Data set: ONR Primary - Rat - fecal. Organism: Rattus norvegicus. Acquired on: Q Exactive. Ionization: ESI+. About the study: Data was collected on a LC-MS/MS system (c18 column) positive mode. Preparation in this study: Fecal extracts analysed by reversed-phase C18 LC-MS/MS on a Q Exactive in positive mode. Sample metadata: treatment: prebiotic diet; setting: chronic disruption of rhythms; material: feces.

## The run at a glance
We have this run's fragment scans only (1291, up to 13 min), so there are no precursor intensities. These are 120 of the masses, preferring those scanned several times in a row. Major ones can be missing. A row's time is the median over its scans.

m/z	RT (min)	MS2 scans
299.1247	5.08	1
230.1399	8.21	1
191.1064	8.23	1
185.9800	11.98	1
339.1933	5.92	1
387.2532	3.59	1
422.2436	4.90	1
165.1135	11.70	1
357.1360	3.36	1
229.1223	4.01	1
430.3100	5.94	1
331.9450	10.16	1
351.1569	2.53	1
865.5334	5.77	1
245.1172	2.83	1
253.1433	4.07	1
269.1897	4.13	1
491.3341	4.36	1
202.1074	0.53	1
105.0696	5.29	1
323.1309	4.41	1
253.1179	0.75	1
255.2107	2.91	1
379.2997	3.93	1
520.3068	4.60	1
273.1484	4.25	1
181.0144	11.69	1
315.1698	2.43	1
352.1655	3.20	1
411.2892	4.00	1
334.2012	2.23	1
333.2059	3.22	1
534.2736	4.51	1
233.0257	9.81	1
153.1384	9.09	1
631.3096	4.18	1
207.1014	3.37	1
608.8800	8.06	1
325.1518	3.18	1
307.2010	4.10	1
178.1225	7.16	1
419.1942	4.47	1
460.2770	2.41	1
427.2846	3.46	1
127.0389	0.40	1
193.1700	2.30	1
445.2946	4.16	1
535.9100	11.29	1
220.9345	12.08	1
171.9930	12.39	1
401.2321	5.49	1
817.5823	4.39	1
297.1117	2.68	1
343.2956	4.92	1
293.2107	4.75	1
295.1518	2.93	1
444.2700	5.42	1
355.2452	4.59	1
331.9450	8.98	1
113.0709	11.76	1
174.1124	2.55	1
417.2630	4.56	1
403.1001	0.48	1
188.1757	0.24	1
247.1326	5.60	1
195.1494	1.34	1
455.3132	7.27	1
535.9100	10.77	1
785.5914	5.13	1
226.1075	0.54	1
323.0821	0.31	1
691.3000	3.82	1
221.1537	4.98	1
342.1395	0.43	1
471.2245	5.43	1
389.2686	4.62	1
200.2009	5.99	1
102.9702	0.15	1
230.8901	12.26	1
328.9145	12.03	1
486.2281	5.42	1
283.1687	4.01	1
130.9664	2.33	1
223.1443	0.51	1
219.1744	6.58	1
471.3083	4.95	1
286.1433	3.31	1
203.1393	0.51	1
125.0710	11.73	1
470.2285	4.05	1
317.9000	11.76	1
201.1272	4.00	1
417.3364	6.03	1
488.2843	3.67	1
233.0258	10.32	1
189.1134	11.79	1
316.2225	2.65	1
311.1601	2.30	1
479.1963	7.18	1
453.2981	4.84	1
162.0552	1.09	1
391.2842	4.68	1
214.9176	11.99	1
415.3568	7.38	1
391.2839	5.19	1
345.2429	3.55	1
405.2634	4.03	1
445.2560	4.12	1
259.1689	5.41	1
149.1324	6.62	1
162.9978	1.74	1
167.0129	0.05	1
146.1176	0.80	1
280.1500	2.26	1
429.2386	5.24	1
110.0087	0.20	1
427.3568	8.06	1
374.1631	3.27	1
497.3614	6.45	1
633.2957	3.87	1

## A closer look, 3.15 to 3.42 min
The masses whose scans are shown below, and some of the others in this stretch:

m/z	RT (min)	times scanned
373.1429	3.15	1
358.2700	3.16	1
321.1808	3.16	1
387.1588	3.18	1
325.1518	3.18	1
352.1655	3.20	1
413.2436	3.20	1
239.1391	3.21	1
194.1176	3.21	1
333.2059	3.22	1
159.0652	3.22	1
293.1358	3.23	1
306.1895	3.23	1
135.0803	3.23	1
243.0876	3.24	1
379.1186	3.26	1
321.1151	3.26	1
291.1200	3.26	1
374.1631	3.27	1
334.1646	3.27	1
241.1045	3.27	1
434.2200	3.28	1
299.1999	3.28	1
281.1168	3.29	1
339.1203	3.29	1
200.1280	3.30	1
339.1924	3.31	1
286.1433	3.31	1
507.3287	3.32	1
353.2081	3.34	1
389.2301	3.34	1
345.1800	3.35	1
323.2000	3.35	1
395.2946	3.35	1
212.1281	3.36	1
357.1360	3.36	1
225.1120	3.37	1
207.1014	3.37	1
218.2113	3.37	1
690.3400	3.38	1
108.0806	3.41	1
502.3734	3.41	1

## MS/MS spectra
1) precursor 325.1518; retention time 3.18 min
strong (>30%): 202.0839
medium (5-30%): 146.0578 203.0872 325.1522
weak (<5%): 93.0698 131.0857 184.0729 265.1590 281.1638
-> Ion C17H22N2NaO3+, likely [M+Na]+ of C17H22N2O3; structure open. Confidence 0.72.
Annotated peaks:
146.0578 C7H9NNaO+
202.0839 C10H13NNaO2+
325.1522 C17H22N2NaO3+ (precursor)

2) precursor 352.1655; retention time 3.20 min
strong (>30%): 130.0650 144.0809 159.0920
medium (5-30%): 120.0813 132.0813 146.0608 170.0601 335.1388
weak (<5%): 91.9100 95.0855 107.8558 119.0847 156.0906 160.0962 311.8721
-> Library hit: Trp-Phe; C20H21N3O3; [M+H]+; NC(Cc1c[nH]c2ccccc12)C(=O)NC(Cc1ccccc1)C(=O)O.
Annotated peaks:
120.0813 C8H10N+ phenylalanine immonium
130.0650 C9H8N+ indolylmethyl (quinolinium)
132.0813 C9H10N+ from *Cc1c[nH]c2ccccc12
144.0809 C10H10N+
146.0608 C9H8NO+
159.0920 C10H11N2+ tryptophan immonium
170.0601 C11H8NO+
335.1388 C20H19N2O3+

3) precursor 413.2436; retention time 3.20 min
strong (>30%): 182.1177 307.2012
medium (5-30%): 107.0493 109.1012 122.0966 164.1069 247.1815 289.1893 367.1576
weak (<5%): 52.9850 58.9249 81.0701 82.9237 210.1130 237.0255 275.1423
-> Best ion formula, uncertain: C24H33N2O4+. Confidence 0.79.
Annotated peaks:
107.0493 C7H7O+
109.1012 C8H13+
122.0966 C8H12N+
164.1069 C10H14NO+
182.1177 C10H16NO2+
210.1130 C11H16NO3+
247.1815 C15H23N2O+
307.2012 C17H27N2O3+

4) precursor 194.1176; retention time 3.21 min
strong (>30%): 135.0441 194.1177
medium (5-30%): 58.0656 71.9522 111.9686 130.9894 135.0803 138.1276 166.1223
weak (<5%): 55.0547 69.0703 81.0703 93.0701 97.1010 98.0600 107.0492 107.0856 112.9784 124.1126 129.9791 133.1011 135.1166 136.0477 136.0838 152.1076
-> Tentatively (4-carboxyphenyl)methyl-trimethylazanium, C[N+](C)(C)Cc1ccc(C(=O)O)cc1 or a related isomer (C11H16NO2, [M]+). Confidence 0.51.
Chance of each structure for C11H16NO2 [M]+:
(4-carboxyphenyl)methyl-trimethylazanium, C[N+](C)(C)Cc1ccc(C(=O)O)cc1, p=0.44
(3-carboxyphenyl)methyl-trimethylazanium, C[N+](C)(C)Cc1cccc(C(=O)O)c1, p=0.06
other, p=0.50
Annotated peaks:
58.0656 C3H8N+
107.0492 C7H7O+
133.1011 C10H13+
135.0441 C8H7O2+
135.0803 C9H11O+
138.1276 C9H16N+
152.1076 C9H14NO+
166.1223 C10H16NO+
194.1177 C11H16NO2+ (precursor)

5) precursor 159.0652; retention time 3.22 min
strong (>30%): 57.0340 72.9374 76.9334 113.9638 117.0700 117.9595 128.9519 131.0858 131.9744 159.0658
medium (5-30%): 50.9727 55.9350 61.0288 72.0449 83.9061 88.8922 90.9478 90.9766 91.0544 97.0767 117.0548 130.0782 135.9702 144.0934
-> Best ion formula, uncertain: C7H11O4+. This scan alone may not settle the call. Much of the strong signal is not assigned to this ion.

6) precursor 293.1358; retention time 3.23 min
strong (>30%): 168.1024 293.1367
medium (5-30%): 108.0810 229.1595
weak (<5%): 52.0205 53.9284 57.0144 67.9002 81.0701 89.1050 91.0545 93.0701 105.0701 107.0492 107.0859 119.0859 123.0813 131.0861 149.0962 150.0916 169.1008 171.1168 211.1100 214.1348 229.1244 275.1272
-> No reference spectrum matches. Formula: undetermined. By mass alone: 169.1008 C13H13+, 168.1024 C9H14NO2+, 150.0916 C9H12NO+, 149.0962 C10H13O+, 131.0861 C10H11+, 119.0859 C9H11+, 108.0810 C7H10N+, 107.0859 C8H11+, 107.0492 C7H7O+, 105.0701 C8H9+, 81.0701 C6H9+.

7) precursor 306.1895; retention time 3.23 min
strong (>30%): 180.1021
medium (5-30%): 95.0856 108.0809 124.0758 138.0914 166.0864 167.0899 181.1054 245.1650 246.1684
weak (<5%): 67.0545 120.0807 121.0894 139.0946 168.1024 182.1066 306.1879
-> Best ion formula, uncertain: C17H25N2O3+. The selected precursor is its M+1 isotope peak. Confidence 0.62.

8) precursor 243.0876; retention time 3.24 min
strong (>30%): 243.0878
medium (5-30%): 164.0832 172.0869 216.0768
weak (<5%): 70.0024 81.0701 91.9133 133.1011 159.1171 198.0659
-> Tentatively lumichrome, Cc1cc2nc3[nH]c(=O)[nH]c(=O)c3nc2cc1C (C12H10N4O2, [M+H]+). Confidence 0.56.
Chance of each structure for C12H10N4O2 [M+H]+:
lumichrome, Cc1cc2nc3[nH]c(=O)[nH]c(=O)c3nc2cc1C, p=0.56
9,10-dimethylbenzo[g]pteridine-2,4-dione, Cc1cccc2nc3c(=O)[nH]c(=O)nc-3n(C)c12, p=0.14
Cc1nc2[nH]c(=O)[nH]c2cc1-c1cc[nH]c(=O)c1, p=0.03
other, p=0.27
Annotated peaks:
172.0869 C10H10N3+
198.0659 C11H8N3O+
216.0768 C11H10N3O2+
243.0878 C12H11N4O2+ (precursor)

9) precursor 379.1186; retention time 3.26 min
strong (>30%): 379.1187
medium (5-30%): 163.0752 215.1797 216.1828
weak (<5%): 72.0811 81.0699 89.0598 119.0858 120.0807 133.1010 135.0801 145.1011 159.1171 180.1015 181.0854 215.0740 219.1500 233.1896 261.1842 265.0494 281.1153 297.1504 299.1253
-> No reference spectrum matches. Formula: undetermined. By mass alone: 159.1171 C12H15+, 120.0807 C8H10N+.

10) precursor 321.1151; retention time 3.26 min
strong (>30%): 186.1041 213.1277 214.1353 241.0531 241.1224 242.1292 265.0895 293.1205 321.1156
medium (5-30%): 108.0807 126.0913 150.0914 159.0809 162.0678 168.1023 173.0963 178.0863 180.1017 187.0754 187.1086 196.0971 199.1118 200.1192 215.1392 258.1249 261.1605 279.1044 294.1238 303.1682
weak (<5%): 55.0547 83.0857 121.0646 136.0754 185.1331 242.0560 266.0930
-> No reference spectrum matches. Ranked ion formulas (unconfirmed): C17H21O4S+, score 0.45. Mass differences fit CO to 293.1205. By mass alone: 126.0913 C7H12NO+, 108.0807 C7H10N+.

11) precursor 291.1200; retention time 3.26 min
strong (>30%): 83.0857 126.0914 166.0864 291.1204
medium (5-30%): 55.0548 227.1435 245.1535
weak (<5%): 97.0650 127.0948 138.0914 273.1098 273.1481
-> Composition C14H20NaO5+; not identified further. This scan alone may not settle the call. Much of the strong signal is not assigned to this ion.

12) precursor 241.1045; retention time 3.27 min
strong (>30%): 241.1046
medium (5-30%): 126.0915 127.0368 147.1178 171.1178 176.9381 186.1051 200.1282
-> Best ion formula, uncertain: C10H18NaO5+. This scan alone may not settle the call.

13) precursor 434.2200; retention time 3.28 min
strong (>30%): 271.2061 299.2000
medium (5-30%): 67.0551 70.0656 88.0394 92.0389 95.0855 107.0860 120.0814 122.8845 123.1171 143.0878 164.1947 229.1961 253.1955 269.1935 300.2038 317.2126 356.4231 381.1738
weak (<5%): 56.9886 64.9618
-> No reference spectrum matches. Formula: undetermined. By mass alone: 123.1171 C9H15+, 120.0814 C8H10N+, 107.0860 C8H11+, 95.0855 C7H11+, 88.0394 C3H6NO2+, 70.0656 C4H8N+.

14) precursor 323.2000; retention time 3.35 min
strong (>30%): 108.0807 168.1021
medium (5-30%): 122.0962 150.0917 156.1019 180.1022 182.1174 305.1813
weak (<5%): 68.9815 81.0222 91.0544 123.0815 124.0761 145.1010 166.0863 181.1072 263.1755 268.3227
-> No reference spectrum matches. Formula: undetermined. By mass alone: 122.0962 C8H12N+, 108.0807 C7H10N+.

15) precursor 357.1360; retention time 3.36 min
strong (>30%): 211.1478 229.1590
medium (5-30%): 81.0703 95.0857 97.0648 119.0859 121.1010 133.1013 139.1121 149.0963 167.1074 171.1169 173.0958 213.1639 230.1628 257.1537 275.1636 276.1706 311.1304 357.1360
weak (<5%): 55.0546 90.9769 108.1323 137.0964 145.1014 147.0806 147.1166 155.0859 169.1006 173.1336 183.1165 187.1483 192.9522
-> Ion C17H25O6S+, likely [M+H]+ of C17H24O6S; structure open. Confidence 0.71.
Annotated peaks:
81.0703 C6H9+
95.0857 C7H11+
97.0648 C6H9O+
119.0859 C9H11+
121.1010 C9H13+
133.1013 C10H13+
137.0964 C9H13O+
139.1121 C9H15O+
147.0806 C10H11O+
147.1166 C11H15+
149.0963 C10H13O+
155.0859 C12H11+
167.1074 C10H15O2+
171.1169 C13H15+
173.0958 C12H13O+
187.1483 C14H19+
211.1478 C16H19+
213.1639 C16H21+
229.1590 C16H21O+
257.1537 C17H21O2+
275.1636 C17H23O3+
311.1304 C16H23O4S+
357.1360 C17H25O6S+ (precursor)

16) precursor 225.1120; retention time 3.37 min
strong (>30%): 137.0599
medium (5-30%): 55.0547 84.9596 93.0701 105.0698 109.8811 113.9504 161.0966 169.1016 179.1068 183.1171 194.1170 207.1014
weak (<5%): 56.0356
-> Ion C12H17O4+, likely [M+H]+ of C12H16O4; structure open. Confidence 0.95.
Annotated peaks:
55.0547 C4H7+
93.0701 C7H9+
105.0698 C8H9+
137.0599 C8H9O2+
161.0966 C11H13O+
179.1068 C11H15O2+
207.1014 C12H15O3+

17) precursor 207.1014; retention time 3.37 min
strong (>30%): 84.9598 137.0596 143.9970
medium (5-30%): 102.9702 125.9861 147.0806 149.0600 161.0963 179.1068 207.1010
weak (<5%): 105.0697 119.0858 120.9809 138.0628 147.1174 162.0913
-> Comes out with scan 16, and the two masses fit one molecule, C12H16O4, as [M+H]+ there and [M+H-H2O]+ here. The ion is then C12H15O3+.

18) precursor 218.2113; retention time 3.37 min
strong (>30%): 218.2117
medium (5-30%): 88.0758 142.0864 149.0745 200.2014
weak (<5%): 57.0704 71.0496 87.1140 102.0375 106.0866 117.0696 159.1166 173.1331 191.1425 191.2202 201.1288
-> Composition C12H28NO2+; not identified further.

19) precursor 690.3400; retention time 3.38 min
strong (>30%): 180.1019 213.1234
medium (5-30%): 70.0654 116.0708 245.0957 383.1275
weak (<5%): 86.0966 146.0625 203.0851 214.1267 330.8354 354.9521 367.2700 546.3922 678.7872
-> Ion C30H52N5O11S+, likely [M+H]+ of C30H51N5O11S; structure open. This scan alone may not settle the call. Confidence 0.81.
Chance of each structure for C30H51N5O11S [M+H]+:
CSCCC(NCC(=O)C(O)C(O)C(O)CO)C(=O)NC(C)C(=O)NC(CC(C)C)C(=O)N1CCCC1C(=O)N1CCCC1C(=O)O (in silico), p=0.16
other, p=0.84
Annotated peaks:
70.0654 C4H8N+
116.0708 C5H10NO2+
180.1019 C10H14NO2+
213.1234 C10H17N2O3+
383.1275 C17H23N2O6S+

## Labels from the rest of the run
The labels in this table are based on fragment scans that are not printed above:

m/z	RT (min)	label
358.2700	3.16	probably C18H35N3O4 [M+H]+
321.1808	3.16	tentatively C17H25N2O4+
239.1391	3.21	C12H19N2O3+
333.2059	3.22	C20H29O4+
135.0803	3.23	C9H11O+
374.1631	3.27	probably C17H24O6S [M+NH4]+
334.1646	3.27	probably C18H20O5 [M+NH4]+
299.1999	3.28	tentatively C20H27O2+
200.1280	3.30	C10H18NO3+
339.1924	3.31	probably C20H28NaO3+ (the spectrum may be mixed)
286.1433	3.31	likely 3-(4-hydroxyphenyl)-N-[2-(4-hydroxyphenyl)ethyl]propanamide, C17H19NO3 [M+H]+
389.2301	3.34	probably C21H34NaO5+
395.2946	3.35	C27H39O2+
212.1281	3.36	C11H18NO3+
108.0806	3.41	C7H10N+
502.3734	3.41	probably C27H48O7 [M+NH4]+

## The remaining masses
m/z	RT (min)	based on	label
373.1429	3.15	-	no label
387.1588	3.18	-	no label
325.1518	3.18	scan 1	probably C17H22N2O3 [M+Na]+
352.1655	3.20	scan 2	putatively Trp-Phe, C20H21N3O3 [M+H]+
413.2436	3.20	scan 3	tentatively C24H33N2O4+
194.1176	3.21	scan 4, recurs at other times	tentatively (4-carboxyphenyl)methyl-trimethylazanium or an isomer, C11H16NO2 [M]+, usually a lab contaminant (perhaps background, or a peak's tail)
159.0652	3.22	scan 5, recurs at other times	tentatively C7H11O4+ (the spectrum may be mixed) (perhaps background, or a peak's tail)
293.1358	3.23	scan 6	no label
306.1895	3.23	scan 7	perhaps an isotope peak of C17H25N2O3+
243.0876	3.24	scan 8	tentatively lumichrome, C12H10N4O2 [M+H]+
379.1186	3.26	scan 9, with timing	probably [M+Na]+ of the molecule that gives 374.1631 (C17H24O6S)
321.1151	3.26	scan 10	no label
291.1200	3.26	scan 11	probably C14H20NaO5+ (the spectrum may be mixed)
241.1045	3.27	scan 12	tentatively C10H18NaO5+
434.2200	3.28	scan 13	no label
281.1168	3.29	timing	probably [M+H-2H2O]+ of the molecule that gives 334.1646 (C18H20O5)
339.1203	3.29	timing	probably [M+Na]+ of the molecule that gives 334.1646 (C18H20O5)
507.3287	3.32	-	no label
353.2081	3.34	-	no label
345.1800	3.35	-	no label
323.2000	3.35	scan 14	no label
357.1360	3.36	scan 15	probably C17H24O6S [M+H]+
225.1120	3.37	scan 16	probably C12H16O4 [M+H]+
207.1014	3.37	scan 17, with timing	probably [M+H-H2O]+ of the molecule that gives 225.1120 (C12H16O4)
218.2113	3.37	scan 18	probably C12H28NO2+
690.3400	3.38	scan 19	probably C30H51N5O11S [M+H]+

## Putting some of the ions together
- At 3.27 min, 2 masses probably come from one molecule, C17H24O6S: 374.1631 [M+NH4]+ and 379.1186 [M+Na]+.
- At 3.27 min, 3 masses probably come from one molecule, C18H20O5: 334.1646 [M+NH4]+, 339.1203 [M+Na]+ and 281.1168 [M+H-2H2O]+.
- At 3.37 min, 2 masses probably come from one molecule, C12H16O4: 225.1120 [M+H]+ and 207.1014 [M+H-H2O]+.